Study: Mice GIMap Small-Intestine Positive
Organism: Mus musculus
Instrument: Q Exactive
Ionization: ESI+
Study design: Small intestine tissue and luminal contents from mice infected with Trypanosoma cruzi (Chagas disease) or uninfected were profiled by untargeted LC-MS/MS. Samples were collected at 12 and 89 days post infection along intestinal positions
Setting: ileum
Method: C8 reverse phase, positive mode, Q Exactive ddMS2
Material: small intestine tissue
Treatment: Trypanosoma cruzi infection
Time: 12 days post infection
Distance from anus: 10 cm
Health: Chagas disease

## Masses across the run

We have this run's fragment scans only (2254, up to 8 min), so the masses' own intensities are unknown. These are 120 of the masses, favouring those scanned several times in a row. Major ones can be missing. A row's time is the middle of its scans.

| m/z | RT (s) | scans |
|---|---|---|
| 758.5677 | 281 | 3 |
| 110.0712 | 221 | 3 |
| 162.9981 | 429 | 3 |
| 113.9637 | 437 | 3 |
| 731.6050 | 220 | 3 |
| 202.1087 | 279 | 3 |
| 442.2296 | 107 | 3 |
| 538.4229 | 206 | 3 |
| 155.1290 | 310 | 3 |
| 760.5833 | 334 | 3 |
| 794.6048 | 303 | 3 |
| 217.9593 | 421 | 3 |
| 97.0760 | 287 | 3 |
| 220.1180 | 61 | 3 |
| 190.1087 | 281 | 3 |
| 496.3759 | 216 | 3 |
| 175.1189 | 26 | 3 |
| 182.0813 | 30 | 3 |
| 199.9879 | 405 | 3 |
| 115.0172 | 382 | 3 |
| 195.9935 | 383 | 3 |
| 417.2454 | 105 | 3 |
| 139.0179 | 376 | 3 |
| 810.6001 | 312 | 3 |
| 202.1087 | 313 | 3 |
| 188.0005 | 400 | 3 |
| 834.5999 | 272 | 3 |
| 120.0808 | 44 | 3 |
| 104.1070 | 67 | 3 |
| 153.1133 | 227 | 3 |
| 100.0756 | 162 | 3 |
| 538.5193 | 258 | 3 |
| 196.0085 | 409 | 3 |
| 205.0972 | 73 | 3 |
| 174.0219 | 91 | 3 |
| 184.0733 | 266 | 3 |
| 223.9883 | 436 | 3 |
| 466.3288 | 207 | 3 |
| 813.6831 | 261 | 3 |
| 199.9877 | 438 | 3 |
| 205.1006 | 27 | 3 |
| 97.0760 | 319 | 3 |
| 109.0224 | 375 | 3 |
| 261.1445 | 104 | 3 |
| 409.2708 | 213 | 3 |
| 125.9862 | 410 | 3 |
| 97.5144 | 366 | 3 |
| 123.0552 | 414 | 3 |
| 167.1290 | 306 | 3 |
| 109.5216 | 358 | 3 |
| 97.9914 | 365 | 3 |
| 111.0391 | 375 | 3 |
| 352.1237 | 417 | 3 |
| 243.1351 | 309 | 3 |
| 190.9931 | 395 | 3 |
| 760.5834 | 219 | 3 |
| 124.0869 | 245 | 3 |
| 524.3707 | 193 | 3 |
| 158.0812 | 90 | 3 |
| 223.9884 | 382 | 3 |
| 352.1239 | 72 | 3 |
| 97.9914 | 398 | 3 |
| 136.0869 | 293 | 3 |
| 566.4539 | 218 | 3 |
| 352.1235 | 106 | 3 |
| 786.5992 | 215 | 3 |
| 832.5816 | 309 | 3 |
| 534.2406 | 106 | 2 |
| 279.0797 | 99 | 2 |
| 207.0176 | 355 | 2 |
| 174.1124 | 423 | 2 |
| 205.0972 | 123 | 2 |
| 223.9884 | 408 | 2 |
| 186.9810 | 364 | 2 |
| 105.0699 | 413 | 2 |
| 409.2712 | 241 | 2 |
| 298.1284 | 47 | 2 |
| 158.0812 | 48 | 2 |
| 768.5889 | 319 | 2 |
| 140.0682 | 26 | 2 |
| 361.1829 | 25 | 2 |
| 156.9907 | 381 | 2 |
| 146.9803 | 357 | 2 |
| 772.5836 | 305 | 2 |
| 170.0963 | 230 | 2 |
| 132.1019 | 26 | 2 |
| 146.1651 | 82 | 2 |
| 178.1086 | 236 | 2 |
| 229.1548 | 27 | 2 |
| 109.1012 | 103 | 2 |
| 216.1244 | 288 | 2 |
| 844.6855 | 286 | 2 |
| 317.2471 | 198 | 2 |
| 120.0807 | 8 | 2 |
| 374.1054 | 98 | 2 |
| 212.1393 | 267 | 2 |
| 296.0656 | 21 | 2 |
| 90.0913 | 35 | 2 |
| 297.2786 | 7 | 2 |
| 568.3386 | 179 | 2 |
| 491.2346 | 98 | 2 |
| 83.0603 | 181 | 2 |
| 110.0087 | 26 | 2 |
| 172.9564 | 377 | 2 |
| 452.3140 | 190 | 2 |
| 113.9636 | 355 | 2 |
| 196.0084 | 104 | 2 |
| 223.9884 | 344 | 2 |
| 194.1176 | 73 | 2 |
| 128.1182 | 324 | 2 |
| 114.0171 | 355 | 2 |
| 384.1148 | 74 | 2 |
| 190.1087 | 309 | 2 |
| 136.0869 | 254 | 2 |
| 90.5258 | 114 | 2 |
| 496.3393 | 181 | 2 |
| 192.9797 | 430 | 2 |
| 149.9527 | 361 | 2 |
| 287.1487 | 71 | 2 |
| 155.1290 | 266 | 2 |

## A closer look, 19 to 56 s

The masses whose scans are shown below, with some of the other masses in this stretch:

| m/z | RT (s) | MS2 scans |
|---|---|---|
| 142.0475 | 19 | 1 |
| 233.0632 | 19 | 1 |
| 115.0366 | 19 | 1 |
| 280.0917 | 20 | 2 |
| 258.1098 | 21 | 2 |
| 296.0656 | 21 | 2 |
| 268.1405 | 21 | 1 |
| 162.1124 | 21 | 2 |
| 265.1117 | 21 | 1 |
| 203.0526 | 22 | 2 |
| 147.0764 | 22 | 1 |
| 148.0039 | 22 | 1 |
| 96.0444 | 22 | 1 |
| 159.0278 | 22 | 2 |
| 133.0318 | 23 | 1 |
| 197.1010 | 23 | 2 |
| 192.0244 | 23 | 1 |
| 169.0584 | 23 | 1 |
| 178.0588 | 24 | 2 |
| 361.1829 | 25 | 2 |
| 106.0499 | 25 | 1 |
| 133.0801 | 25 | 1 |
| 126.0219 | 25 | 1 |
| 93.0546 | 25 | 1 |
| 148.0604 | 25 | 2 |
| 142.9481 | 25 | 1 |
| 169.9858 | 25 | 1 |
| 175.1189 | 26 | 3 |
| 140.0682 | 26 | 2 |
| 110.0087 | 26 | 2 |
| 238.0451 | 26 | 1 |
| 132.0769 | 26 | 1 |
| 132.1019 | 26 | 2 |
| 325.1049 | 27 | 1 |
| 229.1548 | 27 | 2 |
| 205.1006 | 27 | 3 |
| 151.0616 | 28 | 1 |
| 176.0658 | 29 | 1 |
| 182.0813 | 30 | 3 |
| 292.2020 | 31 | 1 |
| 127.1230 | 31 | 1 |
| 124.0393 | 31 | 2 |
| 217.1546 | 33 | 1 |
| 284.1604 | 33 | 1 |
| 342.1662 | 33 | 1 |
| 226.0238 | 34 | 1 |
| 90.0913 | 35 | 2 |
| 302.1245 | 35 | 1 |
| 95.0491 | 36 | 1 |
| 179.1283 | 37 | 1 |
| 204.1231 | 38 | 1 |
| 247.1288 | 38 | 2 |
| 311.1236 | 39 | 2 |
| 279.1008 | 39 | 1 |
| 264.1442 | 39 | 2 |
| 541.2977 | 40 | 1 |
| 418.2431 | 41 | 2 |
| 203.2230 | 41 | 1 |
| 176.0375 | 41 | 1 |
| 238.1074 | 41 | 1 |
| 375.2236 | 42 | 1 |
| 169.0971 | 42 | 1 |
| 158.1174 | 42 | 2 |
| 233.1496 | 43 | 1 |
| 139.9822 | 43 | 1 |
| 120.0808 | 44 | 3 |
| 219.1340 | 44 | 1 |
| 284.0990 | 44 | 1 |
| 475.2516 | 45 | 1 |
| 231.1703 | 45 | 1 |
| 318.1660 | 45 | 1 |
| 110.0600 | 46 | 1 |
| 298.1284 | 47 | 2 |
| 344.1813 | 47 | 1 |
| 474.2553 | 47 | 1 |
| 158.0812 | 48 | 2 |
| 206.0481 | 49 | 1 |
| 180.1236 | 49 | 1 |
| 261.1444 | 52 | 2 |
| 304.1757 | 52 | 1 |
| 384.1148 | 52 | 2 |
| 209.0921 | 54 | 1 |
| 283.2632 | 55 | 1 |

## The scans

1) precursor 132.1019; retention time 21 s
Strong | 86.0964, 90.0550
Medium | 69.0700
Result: [M+H]+ of C6H13NO2; a weak lead is Leucine, CC(C)CC(N)C(=O)O or something close to it.
Peaks: m/z 90.0550 C3H8NO2+ (loss of C3H6) | m/z 86.0964 C5H12N+ (loss of CH2O2) | m/z 69.0700 C5H9+ (loss of CH5NO2)

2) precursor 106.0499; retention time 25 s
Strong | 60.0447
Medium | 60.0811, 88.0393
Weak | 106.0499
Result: [M+H]+ of C3H7NO3, probably SERINE, NC(CO)C(=O)O.
Chance of each structure for C3H7NO3 [M+H]+: 0.81 SERINE, NC(CO)C(=O)O | 0.19 not listed
Peaks: m/z 106.0499 C3H8NO3+ precursor | m/z 88.0393 C3H6NO2+ (loss of H2O) | m/z 60.0447 C2H6NO+ (loss of CH2O2)

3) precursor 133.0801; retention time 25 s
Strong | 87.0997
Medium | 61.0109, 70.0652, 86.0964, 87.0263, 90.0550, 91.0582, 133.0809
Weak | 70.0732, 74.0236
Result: Ion formula C4H10N3O2+; adduct and structure open. The selected precursor is its M+1 isotope peak.

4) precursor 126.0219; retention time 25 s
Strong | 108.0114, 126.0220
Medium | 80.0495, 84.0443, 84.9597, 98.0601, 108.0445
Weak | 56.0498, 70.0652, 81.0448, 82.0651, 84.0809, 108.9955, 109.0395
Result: [M+H]+ of C2H7NO3S: Taurine, NCCS(=O)(=O)O.
Chance of each structure for C2H7NO3S [M+H]+: 0.97 Taurine, NCCS(=O)(=O)O | 0.03 not listed
Peaks: m/z 126.0220 C2H8NO3S+ precursor | m/z 108.9955 C2H5O3S+ (loss of NH3) | m/z 108.0114 C2H6NO2S+ (loss of H2O)

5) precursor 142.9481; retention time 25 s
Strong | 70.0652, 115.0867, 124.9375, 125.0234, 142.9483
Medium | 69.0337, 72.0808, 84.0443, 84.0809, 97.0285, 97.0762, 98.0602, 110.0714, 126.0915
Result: Losses from the precursor: H2O to 124.9375. No formula scored well. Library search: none.

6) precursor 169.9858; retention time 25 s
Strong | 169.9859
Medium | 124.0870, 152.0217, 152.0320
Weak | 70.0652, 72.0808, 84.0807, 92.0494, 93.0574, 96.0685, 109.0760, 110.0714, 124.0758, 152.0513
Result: Comes out with scan 4, and together they fit one molecule, C2H7NO3S, as [M+H]+ there and [M+2Na-H]+ here. From this scan alone: No formula scored well. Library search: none.

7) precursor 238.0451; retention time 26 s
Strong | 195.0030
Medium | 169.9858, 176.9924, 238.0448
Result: [M+Na]+ of C5H14NO6P; best candidate, uncertain: glycerol-3-phosphoethanolamine, NCCOP(=O)(O)OCC(O)CO.
Chance of each structure for C5H14NO6P [M+Na]+: 0.61 glycerol-3-phosphoethanolamine, NCCOP(=O)(O)OCC(O)CO | 0.39 not listed
Peaks: m/z 238.0448 C5H14NNaO6P+ precursor | m/z 195.0030 C3H9NaO6P+ (loss of C2H5N) | m/z 176.9924 C3H7NaO5P+ (loss of C2H7NO)

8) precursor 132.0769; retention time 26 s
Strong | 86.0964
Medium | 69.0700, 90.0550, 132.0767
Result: Ion formula C4H10N3O2+; adduct and structure open. Much of the strong signal is not assigned to this ion.

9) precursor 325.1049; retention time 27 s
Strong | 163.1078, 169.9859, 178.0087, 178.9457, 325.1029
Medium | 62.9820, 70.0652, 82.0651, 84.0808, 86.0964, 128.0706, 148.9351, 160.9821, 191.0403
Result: Small ions: 163.1078 C6H15N2O3+, 128.0706 C6H10NO2+, 86.0964 C5H12N+, 84.0808 C5H10N+, 82.0651 C5H8N+, 70.0652 C4H8N+. Often a marker: 84.0808 (lysine or pipecolate immonium); isomers are possible. No formula scored well. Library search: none.

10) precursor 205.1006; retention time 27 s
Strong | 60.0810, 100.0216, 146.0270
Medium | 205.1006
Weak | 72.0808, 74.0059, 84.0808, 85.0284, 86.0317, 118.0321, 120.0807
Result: Best ion formula, uncertain: C8H17N2O2S+. Likely class: Carboxylic acids and derivatives.
Chance of each structure for C8H17N2O2S [M]+: 0.17 C[N+](C)(C)CC1NC(C(=O)O)CS1 (in silico) | 0.83 not listed
Peaks: m/z 205.1006 C8H17N2O2S+ precursor | m/z 146.0270 C5H8NO2S+ (loss of C3H9N) | m/z 120.0807 C8H10N+ | m/z 118.0321 C4H8NOS+ (loss of C4H9NO) | m/z 100.0216 C4H6NS+ (loss of C4H11NO2) | m/z 85.0284 C4H5O2+ (loss of C4H12N2S) | m/z 84.0808 C5H10N+ (loss of C3H7NO2S) | m/z 72.0808 C4H10N+ (loss of C4H7NO2S) | m/z 60.0810 C3H10N+ (loss of C5H7NO2S)

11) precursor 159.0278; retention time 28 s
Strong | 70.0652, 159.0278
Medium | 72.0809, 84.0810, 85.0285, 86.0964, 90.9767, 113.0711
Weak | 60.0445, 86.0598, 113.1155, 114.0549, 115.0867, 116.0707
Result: Best ion formula, uncertain: C5H4N4NaO+. Possibly formed in the source.

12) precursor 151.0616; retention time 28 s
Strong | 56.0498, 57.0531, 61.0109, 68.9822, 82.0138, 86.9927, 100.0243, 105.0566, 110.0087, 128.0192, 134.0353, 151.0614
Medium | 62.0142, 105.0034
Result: Ion formula C5H12NO2S+; adduct and structure open. The selected precursor is its M+1 isotope peak.

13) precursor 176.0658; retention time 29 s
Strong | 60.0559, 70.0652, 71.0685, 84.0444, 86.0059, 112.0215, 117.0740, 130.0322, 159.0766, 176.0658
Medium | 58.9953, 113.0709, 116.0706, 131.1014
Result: Elutes with scan 1, and the two masses fit one molecule, C6H13NO2, as [M+H]+ there and [M+2Na-H]+ here. Without that clue: Small ions: 113.0709 C5H9N2O+. No formula scored well. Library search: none.

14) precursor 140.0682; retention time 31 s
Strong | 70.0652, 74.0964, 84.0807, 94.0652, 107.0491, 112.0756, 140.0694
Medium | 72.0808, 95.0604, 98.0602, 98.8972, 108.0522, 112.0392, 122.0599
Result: Best ion formula, uncertain: C5H11NNaO2+.

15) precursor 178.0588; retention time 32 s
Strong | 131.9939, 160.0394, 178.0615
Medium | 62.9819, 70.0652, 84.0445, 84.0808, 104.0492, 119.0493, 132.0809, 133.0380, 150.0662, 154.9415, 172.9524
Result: Losses from the precursor: CH3NO to 133.0380. Small ions: 84.0445 C4H6NO+, 70.0652 C4H8N+. Often a marker: 84.0445 (glutamate or glutamine fragment), 70.0652 (proline immonium); isomers are possible. No formula scored well. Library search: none.

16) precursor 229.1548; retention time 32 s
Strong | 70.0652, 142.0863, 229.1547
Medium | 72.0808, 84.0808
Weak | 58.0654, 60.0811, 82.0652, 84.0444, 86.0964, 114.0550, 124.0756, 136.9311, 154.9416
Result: [M]+ of C11H21N2O3; best candidate, uncertain: Tmap, CC(C(=O)N1CCCC1C(=O)[O-])[N+](C)(C)C.
Chance of each structure for C11H20N2O3 [M]+: 0.67 Tmap, CC(C(=O)N1CCCC1C(=O)[O-])[N+](C)(C)C | 0.33 not listed
Peaks: m/z 229.1547 C11H21N2O3+ precursor | m/z 142.0863 C7H12NO2+ (loss of C4H9NO) | m/z 124.0756 C7H10NO+ (loss of C4H11NO2) | m/z 114.0550 C5H8NO2+ (loss of C6H13NO) | m/z 86.0964 C5H12N+ (loss of C6H9NO3) | m/z 84.0808 C5H10N+ (loss of C6H11NO3) | m/z 84.0444 C4H6NO+ (loss of C7H15NO2) | m/z 82.0652 C5H8N+ (loss of C6H13NO3) | m/z 72.0808 C4H10N+ (loss of C7H11NO3) | m/z 70.0652 C4H8N+ (loss of C7H13NO3) | m/z 60.0811 C3H10N+ (loss of C8H11NO3) | m/z 58.0654 C3H8N+ (loss of C8H13NO3)

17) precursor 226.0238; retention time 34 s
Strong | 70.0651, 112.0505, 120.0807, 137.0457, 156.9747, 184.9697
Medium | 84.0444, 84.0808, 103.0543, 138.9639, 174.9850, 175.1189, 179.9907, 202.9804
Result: Small ions: 137.0457 C5H5N4O+, 112.0505 C4H6N3O+. No formula scored well. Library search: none.

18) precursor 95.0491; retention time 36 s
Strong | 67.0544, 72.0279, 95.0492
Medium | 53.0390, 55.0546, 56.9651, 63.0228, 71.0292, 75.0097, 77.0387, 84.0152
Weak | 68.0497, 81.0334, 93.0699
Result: Ion formula C6H7O+; adduct and structure open. This scan alone may not settle the call.

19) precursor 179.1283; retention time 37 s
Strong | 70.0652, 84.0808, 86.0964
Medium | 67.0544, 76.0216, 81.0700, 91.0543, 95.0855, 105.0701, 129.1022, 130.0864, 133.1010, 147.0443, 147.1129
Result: Small ions: 147.1129 C6H15N2O2+, 86.0964 C5H12N+, 84.0808 C5H10N+, 70.0652 C4H8N+. Often a marker: 86.0964 (leucine or isoleucine immonium), 84.0808 (lysine or pipecolate immonium), 70.0652 (proline immonium); isomers are possible. Formula candidates: C9H15N4+, score 0.18. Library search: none.

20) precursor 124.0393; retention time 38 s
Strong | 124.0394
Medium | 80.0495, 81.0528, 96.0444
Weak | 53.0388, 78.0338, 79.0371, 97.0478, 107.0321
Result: [M+H]+ of C6H5NO2, probably nicotinic acid, O=C(O)c1cccnc1.
Chance of each structure for C6H5NO2 [M+H]+: 0.86 nicotinic acid, O=C(O)c1cccnc1 | 0.14 not listed
Peaks: m/z 124.0394 C6H6NO2+ precursor | m/z 96.0444 C5H6NO+ (loss of CO) | m/z 80.0495 C5H6N+ (loss of CO2) | m/z 78.0338 C5H4N+ (loss of CH2O2)

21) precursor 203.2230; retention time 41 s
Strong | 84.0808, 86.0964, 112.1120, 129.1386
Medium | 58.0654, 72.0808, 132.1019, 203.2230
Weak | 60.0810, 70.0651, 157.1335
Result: Ion formula C10H27N4+; adduct and structure open.
Peaks: m/z 203.2230 C10H27N4+ precursor | m/z 129.1386 C7H17N2+ (loss of C3H10N2) | m/z 86.0964 C5H12N+ (loss of C5H15N3) | m/z 84.0808 C5H10N+ | m/z 72.0808 C4H10N+ (loss of C6H17N3) | m/z 58.0654 C3H8N+ (loss of C7H19N3)

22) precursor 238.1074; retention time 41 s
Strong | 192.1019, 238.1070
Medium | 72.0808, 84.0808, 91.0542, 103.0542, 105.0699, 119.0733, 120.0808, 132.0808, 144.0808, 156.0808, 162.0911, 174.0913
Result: C12H16NO4+; most likely C12H15NO4 as [M+H]+. No structure assigned.
Chance of each structure for C12H15NO4 [M+H]+: 0.12 O=CC(CO)NC(Cc1ccccc1)C(=O)O (in silico) | 0.88 not listed
Peaks: m/z 238.1070 C12H16NO4+ precursor | m/z 192.1019 C11H14NO2+ (loss of CH2O2) | m/z 174.0913 C11H12NO+ (loss of CH2O2 + H2O) | m/z 162.0911 C10H12NO+ (loss of C2H4O3) | m/z 156.0808 C11H10N+ | m/z 144.0808 C10H10N+ (loss of C2H6O4) | m/z 132.0808 C9H10N+ (loss of C3H6O4) | m/z 120.0808 C8H10N+ (loss of C4H6O4) | m/z 119.0733 C8H9N+• | m/z 105.0699 C8H9+ (loss of C4H7NO4) | m/z 103.0542 C8H7+ (loss of C4H9NO4) | m/z 91.0542 C7H7+ (loss of C5H9NO4) | m/z 84.0808 C5H10N+ (loss of C7H6O4) | m/z 72.0808 C4H10N+ (loss of C8H6O4)

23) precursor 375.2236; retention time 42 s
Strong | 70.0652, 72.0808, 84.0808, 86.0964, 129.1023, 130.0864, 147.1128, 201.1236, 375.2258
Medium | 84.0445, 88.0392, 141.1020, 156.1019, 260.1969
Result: C16H31N4O6+; most likely C16H30N4O6 as [M+H]+. No structure assigned.
Chance of each structure for C16H30N4O6 [M+H]+: 0.27 aspartylleucyllysine, CC(C)CC(NC(=O)C(N)CC(=O)O)C(=O)NC(CCCCN)C(=O)O | 0.06 aspartylisoleucyllysine, CCC(C)C(NC(=O)C(N)CC(=O)O)C(=O)NC(CCCCN)C(=O)O | 0.04 leucylaspartyllysine, CC(C)CC(N)C(=O)NC(CC(=O)O)C(=O)NC(CCCCN)C(=O)O | 0.63 not listed
Peaks: m/z 375.2258 C16H31N4O6+ precursor | m/z 260.1969 C12H26N3O3+ (loss of C4H5NO3) | m/z 201.1236 C9H17N2O3+ (loss of C7H14N2O3) | m/z 156.1019 C8H14NO2+ | m/z 147.1128 C6H15N2O2+ | m/z 141.1020 C7H13N2O+ | m/z 130.0864 C6H12NO2+ | m/z 129.1023 C6H13N2O+ | m/z 88.0392 C3H6NO2+ | m/z 86.0964 C5H12N+ | m/z 84.0808 C5H10N+ | m/z 84.0445 C4H6NO+ | m/z 72.0808 C4H10N+ | m/z 70.0652 C4H8N+

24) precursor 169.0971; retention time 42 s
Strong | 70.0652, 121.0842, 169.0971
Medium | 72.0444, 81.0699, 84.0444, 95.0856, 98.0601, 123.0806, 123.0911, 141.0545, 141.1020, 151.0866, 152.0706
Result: Ion formula C8H13N2O2+; adduct and structure open.
Chance of each structure for C8H12N2O2 [M+H]+: 0.48 Cyclo(-Ala-Pro), CC1N=C(O)C2CCCN2C1=O | 0.52 not listed
Peaks: m/z 169.0971 C8H13N2O2+ precursor | m/z 152.0706 C8H10NO2+ (loss of NH3) | m/z 151.0866 C8H11N2O+ (loss of H2O) | m/z 141.1020 C7H13N2O+ (loss of CO) | m/z 123.0911 C7H11N2+ (loss of CH2O2) | m/z 98.0601 C5H8NO+ (loss of C3H5NO) | m/z 95.0856 C7H11+ (loss of CH2N2O2) | m/z 84.0444 C4H6NO+ (loss of C4H7NO) | m/z 81.0699 C6H9+ (loss of C2H4N2O2) | m/z 72.0444 C3H6NO+ (loss of C5H7NO) | m/z 70.0652 C4H8N+ (loss of C4H5NO2)

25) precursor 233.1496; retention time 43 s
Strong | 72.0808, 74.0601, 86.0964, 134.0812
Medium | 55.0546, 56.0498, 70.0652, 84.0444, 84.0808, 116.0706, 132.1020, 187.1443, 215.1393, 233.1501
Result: C10H21N2O4+; most likely C10H20N2O4 as [M+H]+. No structure assigned. Likely class: Carboxylic acids and derivatives.
Peaks: m/z 233.1501 C10H21N2O4+ precursor | m/z 215.1393 C10H19N2O3+ (loss of H2O) | m/z 187.1443 C9H19N2O2+ (loss of CH2O2) | m/z 134.0812 C5H12NO3+ (loss of C5H9NO) | m/z 132.1020 C6H14NO2+ (loss of C4H7NO2) | m/z 116.0706 C5H10NO2+ (loss of C5H11NO2) | m/z 86.0964 C5H12N+ (loss of C5H9NO4) | m/z 84.0808 C5H10N+ (loss of C5H11NO4) | m/z 84.0444 C4H6NO+ (loss of C6H15NO3) | m/z 74.0601 C3H8NO+ (loss of C7H13NO3) | m/z 72.0808 C4H10N+ (loss of C6H11NO4) | m/z 70.0652 C4H8N+ (loss of C6H13NO4) | m/z 56.0498 C3H6N+ (loss of C7H15NO4) | m/z 55.0546 C4H7+ (loss of C6H14N2O4)

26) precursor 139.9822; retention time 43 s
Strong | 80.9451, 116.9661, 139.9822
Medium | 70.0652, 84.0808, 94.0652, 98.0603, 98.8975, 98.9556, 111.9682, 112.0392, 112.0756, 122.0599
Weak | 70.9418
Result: Likely inorganic or metal-containing ion.

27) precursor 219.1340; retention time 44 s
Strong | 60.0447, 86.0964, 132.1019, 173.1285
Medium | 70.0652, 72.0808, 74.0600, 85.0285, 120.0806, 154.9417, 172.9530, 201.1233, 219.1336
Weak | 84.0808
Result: C9H19N2O4+; most likely C9H18N2O4 as [M+H]+. No structure assigned.
Peaks: m/z 219.1336 C9H19N2O4+ precursor | m/z 201.1233 C9H17N2O3+ (loss of H2O) | m/z 173.1285 C8H17N2O2+ (loss of CH2O2) | m/z 132.1019 C6H14NO2+ (loss of C3H5NO2) | m/z 120.0806 C8H10N+ | m/z 86.0964 C5H12N+ (loss of C4H7NO4) | m/z 85.0285 C4H5O2+ (loss of C5H14N2O2) | m/z 84.0808 C5H10N+ (loss of C4H9NO4) | m/z 74.0600 C3H8NO+ (loss of C6H11NO3) | m/z 72.0808 C4H10N+ (loss of C5H9NO4) | m/z 70.0652 C4H8N+ (loss of C5H11NO4) | m/z 60.0447 C2H6NO+ (loss of C7H13NO3)

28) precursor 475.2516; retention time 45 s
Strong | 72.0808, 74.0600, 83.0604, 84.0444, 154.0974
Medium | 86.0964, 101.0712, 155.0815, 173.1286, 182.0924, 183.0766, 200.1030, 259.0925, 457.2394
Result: C19H35N6O8+; most likely C19H34N6O8 as [M+H]+. No structure assigned. Likely class: Carboxylic acids and derivatives.
Chance of each structure for C19H34N6O8 [M+H]+: 0.47 CC(NC(=O)C(N)CCC(N)=O)C(=O)NC(C(=O)NC(C(=O)NCC(=O)O)C(C)C)C(C)O | 0.53 not listed
Peaks: m/z 457.2394 C19H33N6O7+ (loss of H2O) | m/z 259.0925 C10H15N2O6+ | m/z 200.1030 C8H14N3O3+ | m/z 183.0766 C8H11N2O3+ | m/z 182.0924 C8H12N3O2+ | m/z 173.1286 C8H17N2O2+ | m/z 155.0815 C7H11N2O2+ | m/z 154.0974 C7H12N3O+ | m/z 101.0712 C4H9N2O+ | m/z 86.0964 C5H12N+ | m/z 84.0444 C4H6NO+ | m/z 83.0604 C4H7N2+ | m/z 74.0600 C3H8NO+ | m/z 72.0808 C4H10N+

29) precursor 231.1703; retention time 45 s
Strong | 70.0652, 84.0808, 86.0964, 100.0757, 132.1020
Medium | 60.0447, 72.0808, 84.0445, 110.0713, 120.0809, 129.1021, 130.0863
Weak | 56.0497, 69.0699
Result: Level 3: related to the [M+H]+ ion of isoleucyl-lysine, CCC(C)C(N)C(=O)NC(CCCCN)C(=O)O, with -CH3N (-29.0265 Da). Likely C11H22N2O3, observed as [M+H]+. Treat the relationship as a lead only.
Peaks: m/z 132.1020 C6H14NO2+ (loss of C5H9NO) | m/z 130.0863 C6H12NO2+ (loss of C5H11NO) | m/z 129.1021 C6H13N2O+ (loss of C5H10O2) | m/z 120.0809 C8H10N+ | m/z 100.0757 C5H10NO+ (loss of C6H13NO2) | m/z 86.0964 C5H12N+ (loss of C6H11NO3) | m/z 84.0808 C5H10N+ (loss of C6H13NO3) | m/z 84.0445 C4H6NO+ (loss of C7H17NO2) | m/z 72.0808 C4H10N+ (loss of C7H13NO3) | m/z 70.0652 C4H8N+ (loss of C7H15NO3) | m/z 69.0699 C5H9+ (loss of C6H14N2O3) | m/z 56.0497 C3H6N+ (loss of C8H17NO3)

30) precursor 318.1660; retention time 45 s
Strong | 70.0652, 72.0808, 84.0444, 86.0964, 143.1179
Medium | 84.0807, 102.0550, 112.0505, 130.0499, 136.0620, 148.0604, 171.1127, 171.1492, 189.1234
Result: C13H24N3O6+; most likely C13H23N3O6 as [M+H]+. No structure assigned.
Chance of each structure for C13H23N3O6 [M+H]+: 0.09 Ala-Val-Glu, CC(N)C(=O)NC(C(=O)NC(CCC(=O)O)C(=O)O)C(C)C | 0.07 Val-Ala-Glu, CC(NC(=O)C(N)C(C)C)C(=O)NC(CCC(=O)O)C(=O)O | 0.03 Gly-Ile-Glu, CCC(C)C(NC(=O)CN)C(=O)NC(CCC(=O)O)C(=O)O | 0.81 not listed
Peaks: m/z 189.1234 C8H17N2O3+ (loss of C5H7NO3) | m/z 171.1492 C9H19N2O+ (loss of C4H5NO5) | m/z 171.1127 C8H15N2O2+ (loss of C5H9NO4) | m/z 148.0604 C5H10NO4+ (loss of C8H14N2O2) | m/z 143.1179 C7H15N2O+ (loss of C6H9NO5) | m/z 130.0499 C5H8NO3+ (loss of C8H16N2O3) | m/z 112.0505 C4H6N3O+ | m/z 102.0550 C4H8NO2+ | m/z 86.0964 C5H12N+ | m/z 84.0807 C5H10N+ | m/z 84.0444 C4H6NO+ | m/z 72.0808 C4H10N+ | m/z 70.0652 C4H8N+

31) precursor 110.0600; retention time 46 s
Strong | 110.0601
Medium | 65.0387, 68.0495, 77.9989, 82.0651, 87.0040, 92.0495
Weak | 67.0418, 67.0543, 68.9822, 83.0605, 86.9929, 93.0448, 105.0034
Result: Best ion formula, uncertain: C6H8NO+.
Peaks: m/z 110.0601 C6H8NO+ precursor | m/z 92.0495 C6H6N+ (loss of H2O) | m/z 82.0651 C5H8N+ (loss of CO) | m/z 68.0495 C4H6N+ (loss of C2H2O) | m/z 67.0543 C5H7+ (loss of HNCO) | m/z 65.0387 C5H5+ (loss of CH3NO)

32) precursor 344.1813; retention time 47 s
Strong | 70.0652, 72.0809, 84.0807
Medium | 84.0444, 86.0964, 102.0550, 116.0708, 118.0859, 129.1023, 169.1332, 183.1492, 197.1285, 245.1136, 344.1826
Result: C15H26N3O6+; most likely C15H25N3O6 as [M+H]+. No structure assigned.
Peaks: m/z 344.1826 C15H26N3O6+ precursor | m/z 245.1136 C10H17N2O5+ (loss of C5H9NO) | m/z 197.1285 C10H17N2O2+ (loss of C5H9NO4) | m/z 183.1492 C10H19N2O+ (loss of C5H7NO5) | m/z 169.1332 C9H17N2O+ (loss of C6H9NO5) | m/z 129.1023 C6H13N2O+ | m/z 118.0859 C5H12NO2+ | m/z 116.0708 C5H10NO2+ | m/z 102.0550 C4H8NO2+ | m/z 86.0964 C5H12N+ | m/z 84.0807 C5H10N+ | m/z 84.0444 C4H6NO+ | m/z 72.0809 C4H10N+ | m/z 70.0652 C4H8N+

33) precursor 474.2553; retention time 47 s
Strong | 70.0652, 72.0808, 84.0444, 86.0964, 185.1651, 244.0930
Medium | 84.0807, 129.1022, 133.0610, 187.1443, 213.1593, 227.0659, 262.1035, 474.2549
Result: Best ion formula, uncertain: C20H36N5O8+. The call may need more than this one scan.
Peaks: m/z 474.2549 C20H36N5O8+ precursor | m/z 262.1035 C9H16N3O6+ | m/z 244.0930 C9H14N3O5+ | m/z 227.0659 C9H11N2O5+ | m/z 213.1593 C11H21N2O2+ | m/z 187.1443 C9H19N2O2+ | m/z 185.1651 C10H21N2O+ | m/z 133.0610 C4H9N2O3+ | m/z 129.1022 C6H13N2O+ | m/z 86.0964 C5H12N+ | m/z 84.0807 C5H10N+ | m/z 84.0444 C4H6NO+ | m/z 72.0808 C4H10N+ | m/z 70.0652 C4H8N+

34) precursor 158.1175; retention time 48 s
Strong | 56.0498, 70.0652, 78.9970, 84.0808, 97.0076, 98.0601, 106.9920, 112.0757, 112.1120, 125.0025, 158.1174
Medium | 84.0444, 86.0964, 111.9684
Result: Ion formula C8H16NO2+; adduct and structure open.
Peaks: m/z 158.1174 C8H16NO2+ precursor | m/z 112.1120 C7H14N+ (loss of CH2O2) | m/z 112.0757 C6H10NO+ (loss of C2H6O) | m/z 98.0601 C5H8NO+ (loss of C3H8O) | m/z 86.0964 C5H12N+ (loss of C3H4O2) | m/z 84.0808 C5H10N+ (loss of C3H6O2) | m/z 84.0444 C4H6NO+ (loss of C4H10O) | m/z 70.0652 C4H8N+ (loss of C4H8O2) | m/z 56.0498 C3H6N+ (loss of C5H10O2)

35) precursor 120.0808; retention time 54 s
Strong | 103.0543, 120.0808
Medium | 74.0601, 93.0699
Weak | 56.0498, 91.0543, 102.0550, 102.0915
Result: Ion formula C8H10N+; adduct and structure open.
Peaks: m/z 120.0808 C8H10N+ precursor | m/z 103.0543 C8H7+ (loss of NH3) | m/z 93.0699 C7H9+ (loss of HCN) | m/z 91.0543 C7H7+ (loss of CH3N) | m/z 56.0498 C3H6N+ (loss of C5H4)

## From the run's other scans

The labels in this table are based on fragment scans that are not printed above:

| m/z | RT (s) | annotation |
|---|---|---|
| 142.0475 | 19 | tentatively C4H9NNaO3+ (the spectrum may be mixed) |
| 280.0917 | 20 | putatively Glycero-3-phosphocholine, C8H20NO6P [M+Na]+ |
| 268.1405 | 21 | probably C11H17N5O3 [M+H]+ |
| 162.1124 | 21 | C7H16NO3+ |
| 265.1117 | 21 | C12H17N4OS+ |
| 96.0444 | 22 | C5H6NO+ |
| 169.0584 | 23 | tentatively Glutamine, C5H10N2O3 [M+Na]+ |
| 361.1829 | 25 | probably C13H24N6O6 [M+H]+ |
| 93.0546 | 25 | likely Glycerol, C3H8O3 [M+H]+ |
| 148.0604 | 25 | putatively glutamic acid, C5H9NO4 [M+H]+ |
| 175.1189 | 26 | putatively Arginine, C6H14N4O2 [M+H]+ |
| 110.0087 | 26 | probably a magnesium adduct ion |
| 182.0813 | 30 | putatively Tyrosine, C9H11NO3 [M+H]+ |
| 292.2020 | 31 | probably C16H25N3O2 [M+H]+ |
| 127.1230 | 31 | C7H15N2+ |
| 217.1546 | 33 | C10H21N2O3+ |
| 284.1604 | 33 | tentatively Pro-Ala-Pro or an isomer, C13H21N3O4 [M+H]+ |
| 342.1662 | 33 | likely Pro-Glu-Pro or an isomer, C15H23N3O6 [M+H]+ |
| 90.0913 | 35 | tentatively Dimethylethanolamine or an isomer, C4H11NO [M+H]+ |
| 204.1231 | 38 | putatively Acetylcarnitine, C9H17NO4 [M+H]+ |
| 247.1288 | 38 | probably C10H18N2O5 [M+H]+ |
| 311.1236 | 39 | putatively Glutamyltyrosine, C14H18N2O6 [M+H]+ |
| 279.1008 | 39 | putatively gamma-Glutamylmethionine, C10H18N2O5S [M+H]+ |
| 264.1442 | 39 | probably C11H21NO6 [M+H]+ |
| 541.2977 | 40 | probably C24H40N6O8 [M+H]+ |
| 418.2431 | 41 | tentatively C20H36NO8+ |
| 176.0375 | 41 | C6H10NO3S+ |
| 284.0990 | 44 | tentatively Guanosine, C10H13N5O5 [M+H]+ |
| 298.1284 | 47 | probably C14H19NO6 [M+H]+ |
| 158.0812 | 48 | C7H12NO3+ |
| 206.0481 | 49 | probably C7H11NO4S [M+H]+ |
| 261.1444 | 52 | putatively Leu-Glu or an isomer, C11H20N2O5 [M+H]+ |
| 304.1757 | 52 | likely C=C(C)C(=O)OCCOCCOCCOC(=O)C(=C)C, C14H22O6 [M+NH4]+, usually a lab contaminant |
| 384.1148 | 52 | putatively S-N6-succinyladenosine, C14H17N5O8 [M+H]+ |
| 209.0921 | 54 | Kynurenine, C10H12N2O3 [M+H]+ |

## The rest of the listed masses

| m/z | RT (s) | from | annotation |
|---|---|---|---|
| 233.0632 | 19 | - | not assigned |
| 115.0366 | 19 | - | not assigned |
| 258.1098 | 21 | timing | probably [M+H]+ of the molecule that gives 280.0917 (putatively Glycero-3-phosphocholine) |
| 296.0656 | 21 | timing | probably [M+K]+ of the molecule that gives 280.0917 (putatively Glycero-3-phosphocholine) |
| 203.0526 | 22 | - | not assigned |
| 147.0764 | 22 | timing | probably [M+H]+ of the molecule that gives 169.0584 (tentatively Glutamine) |
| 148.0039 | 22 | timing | probably [M+Na]+ of the molecule that gives 126.0219 (Taurine) |
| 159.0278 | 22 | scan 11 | tentatively C5H4N4NaO+ |
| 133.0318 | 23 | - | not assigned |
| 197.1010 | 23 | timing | probably [M+Na]+ of the molecule that gives 175.1189 (putatively Arginine) |
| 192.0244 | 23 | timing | probably [M+2Na-H]+ of the molecule that gives 148.0604 (putatively glutamic acid) |
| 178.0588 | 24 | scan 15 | not assigned |
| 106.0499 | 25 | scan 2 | likely SERINE, C3H7NO3 [M+H]+ |
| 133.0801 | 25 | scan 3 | perhaps an isotope peak of C4H10N3O2+ |
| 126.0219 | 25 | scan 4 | Taurine, C2H7NO3S [M+H]+ |
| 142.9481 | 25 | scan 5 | not assigned |
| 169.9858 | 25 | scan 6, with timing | probably [M+2Na-H]+ of the molecule that gives 126.0219 (Taurine) |
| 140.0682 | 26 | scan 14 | tentatively C5H11NNaO2+ |
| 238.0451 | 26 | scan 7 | tentatively glycerol-3-phosphoethanolamine, C5H14NO6P [M+Na]+ |
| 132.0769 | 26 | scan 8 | probably C4H10N3O2+ (the spectrum may be mixed) |
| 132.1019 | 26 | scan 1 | tentatively Leucine or an isomer, C6H13NO2 [M+H]+ |
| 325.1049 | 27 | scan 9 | not assigned |
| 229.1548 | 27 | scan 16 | tentatively Tmap, C11H21N2O3 [M]+ |
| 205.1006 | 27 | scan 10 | tentatively C8H17N2O2S+ |
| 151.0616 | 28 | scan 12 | perhaps an isotope peak of C5H12NO2S+ |
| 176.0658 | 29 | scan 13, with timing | probably [M+2Na-H]+ of the molecule that gives 132.1019 (tentatively Leucine or an isomer) |
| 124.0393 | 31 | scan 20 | likely nicotinic acid, C6H5NO2 [M+H]+ |
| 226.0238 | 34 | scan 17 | not assigned |
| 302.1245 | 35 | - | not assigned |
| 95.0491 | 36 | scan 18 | probably C6H7O+ |
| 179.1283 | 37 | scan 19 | not assigned |
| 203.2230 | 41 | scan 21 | C10H27N4+ |
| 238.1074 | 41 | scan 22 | probably C12H15NO4 [M+H]+ |
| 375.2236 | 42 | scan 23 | probably C16H30N4O6 [M+H]+ |
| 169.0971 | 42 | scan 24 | C8H13N2O2+ |
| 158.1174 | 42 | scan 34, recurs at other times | C8H16NO2+ (perhaps background, or a peak's tail) |
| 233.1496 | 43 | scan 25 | probably C10H20N2O4 [M+H]+ |
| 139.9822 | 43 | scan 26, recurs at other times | probably an inorganic or metal-containing ion (perhaps background, or a peak's tail) |
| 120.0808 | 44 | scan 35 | C8H10N+ |
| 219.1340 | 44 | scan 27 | probably C9H18N2O4 [M+H]+ |
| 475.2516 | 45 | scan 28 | probably C19H34N6O8 [M+H]+ |
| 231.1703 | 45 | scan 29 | probably C11H22N2O3 [M+H]+ |
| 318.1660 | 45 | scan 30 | probably C13H23N3O6 [M+H]+ |
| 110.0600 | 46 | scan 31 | tentatively C6H8NO+ |
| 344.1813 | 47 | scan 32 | probably C15H25N3O6 [M+H]+ |
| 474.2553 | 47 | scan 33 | tentatively C20H36N5O8+ |
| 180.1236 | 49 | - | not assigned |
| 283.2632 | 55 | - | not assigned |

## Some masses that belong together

- At 20 s, 3 masses probably come from one molecule, putatively Glycero-3-phosphocholine (C8H20NO6P): 280.0917 [M+Na]+, 258.1098 [M+H]+ and 296.0656 [M+K]+.
- At 23 s, 2 masses probably come from one molecule, tentatively Glutamine (C5H10N2O3): 169.0584 [M+Na]+ and 147.0764 [M+H]+.
- At 25 s, 3 masses probably come from one molecule, Taurine (C2H7NO3S): 126.0219 [M+H]+, 148.0039 [M+Na]+ and 169.9858 [M+2Na-H]+.
- At 25 s, 2 masses probably come from one molecule, putatively glutamic acid (C5H9NO4): 148.0604 [M+H]+ and 192.0244 [M+2Na-H]+.
- At 26 s, 2 masses probably come from one molecule, putatively Arginine (C6H14N4O2): 175.1189 [M+H]+ and 197.1010 [M+Na]+.
- At 26 s, 2 masses probably come from one molecule, tentatively Leucine or an isomer (C6H13NO2): 132.1019 [M+H]+ and 176.0658 [M+2Na-H]+.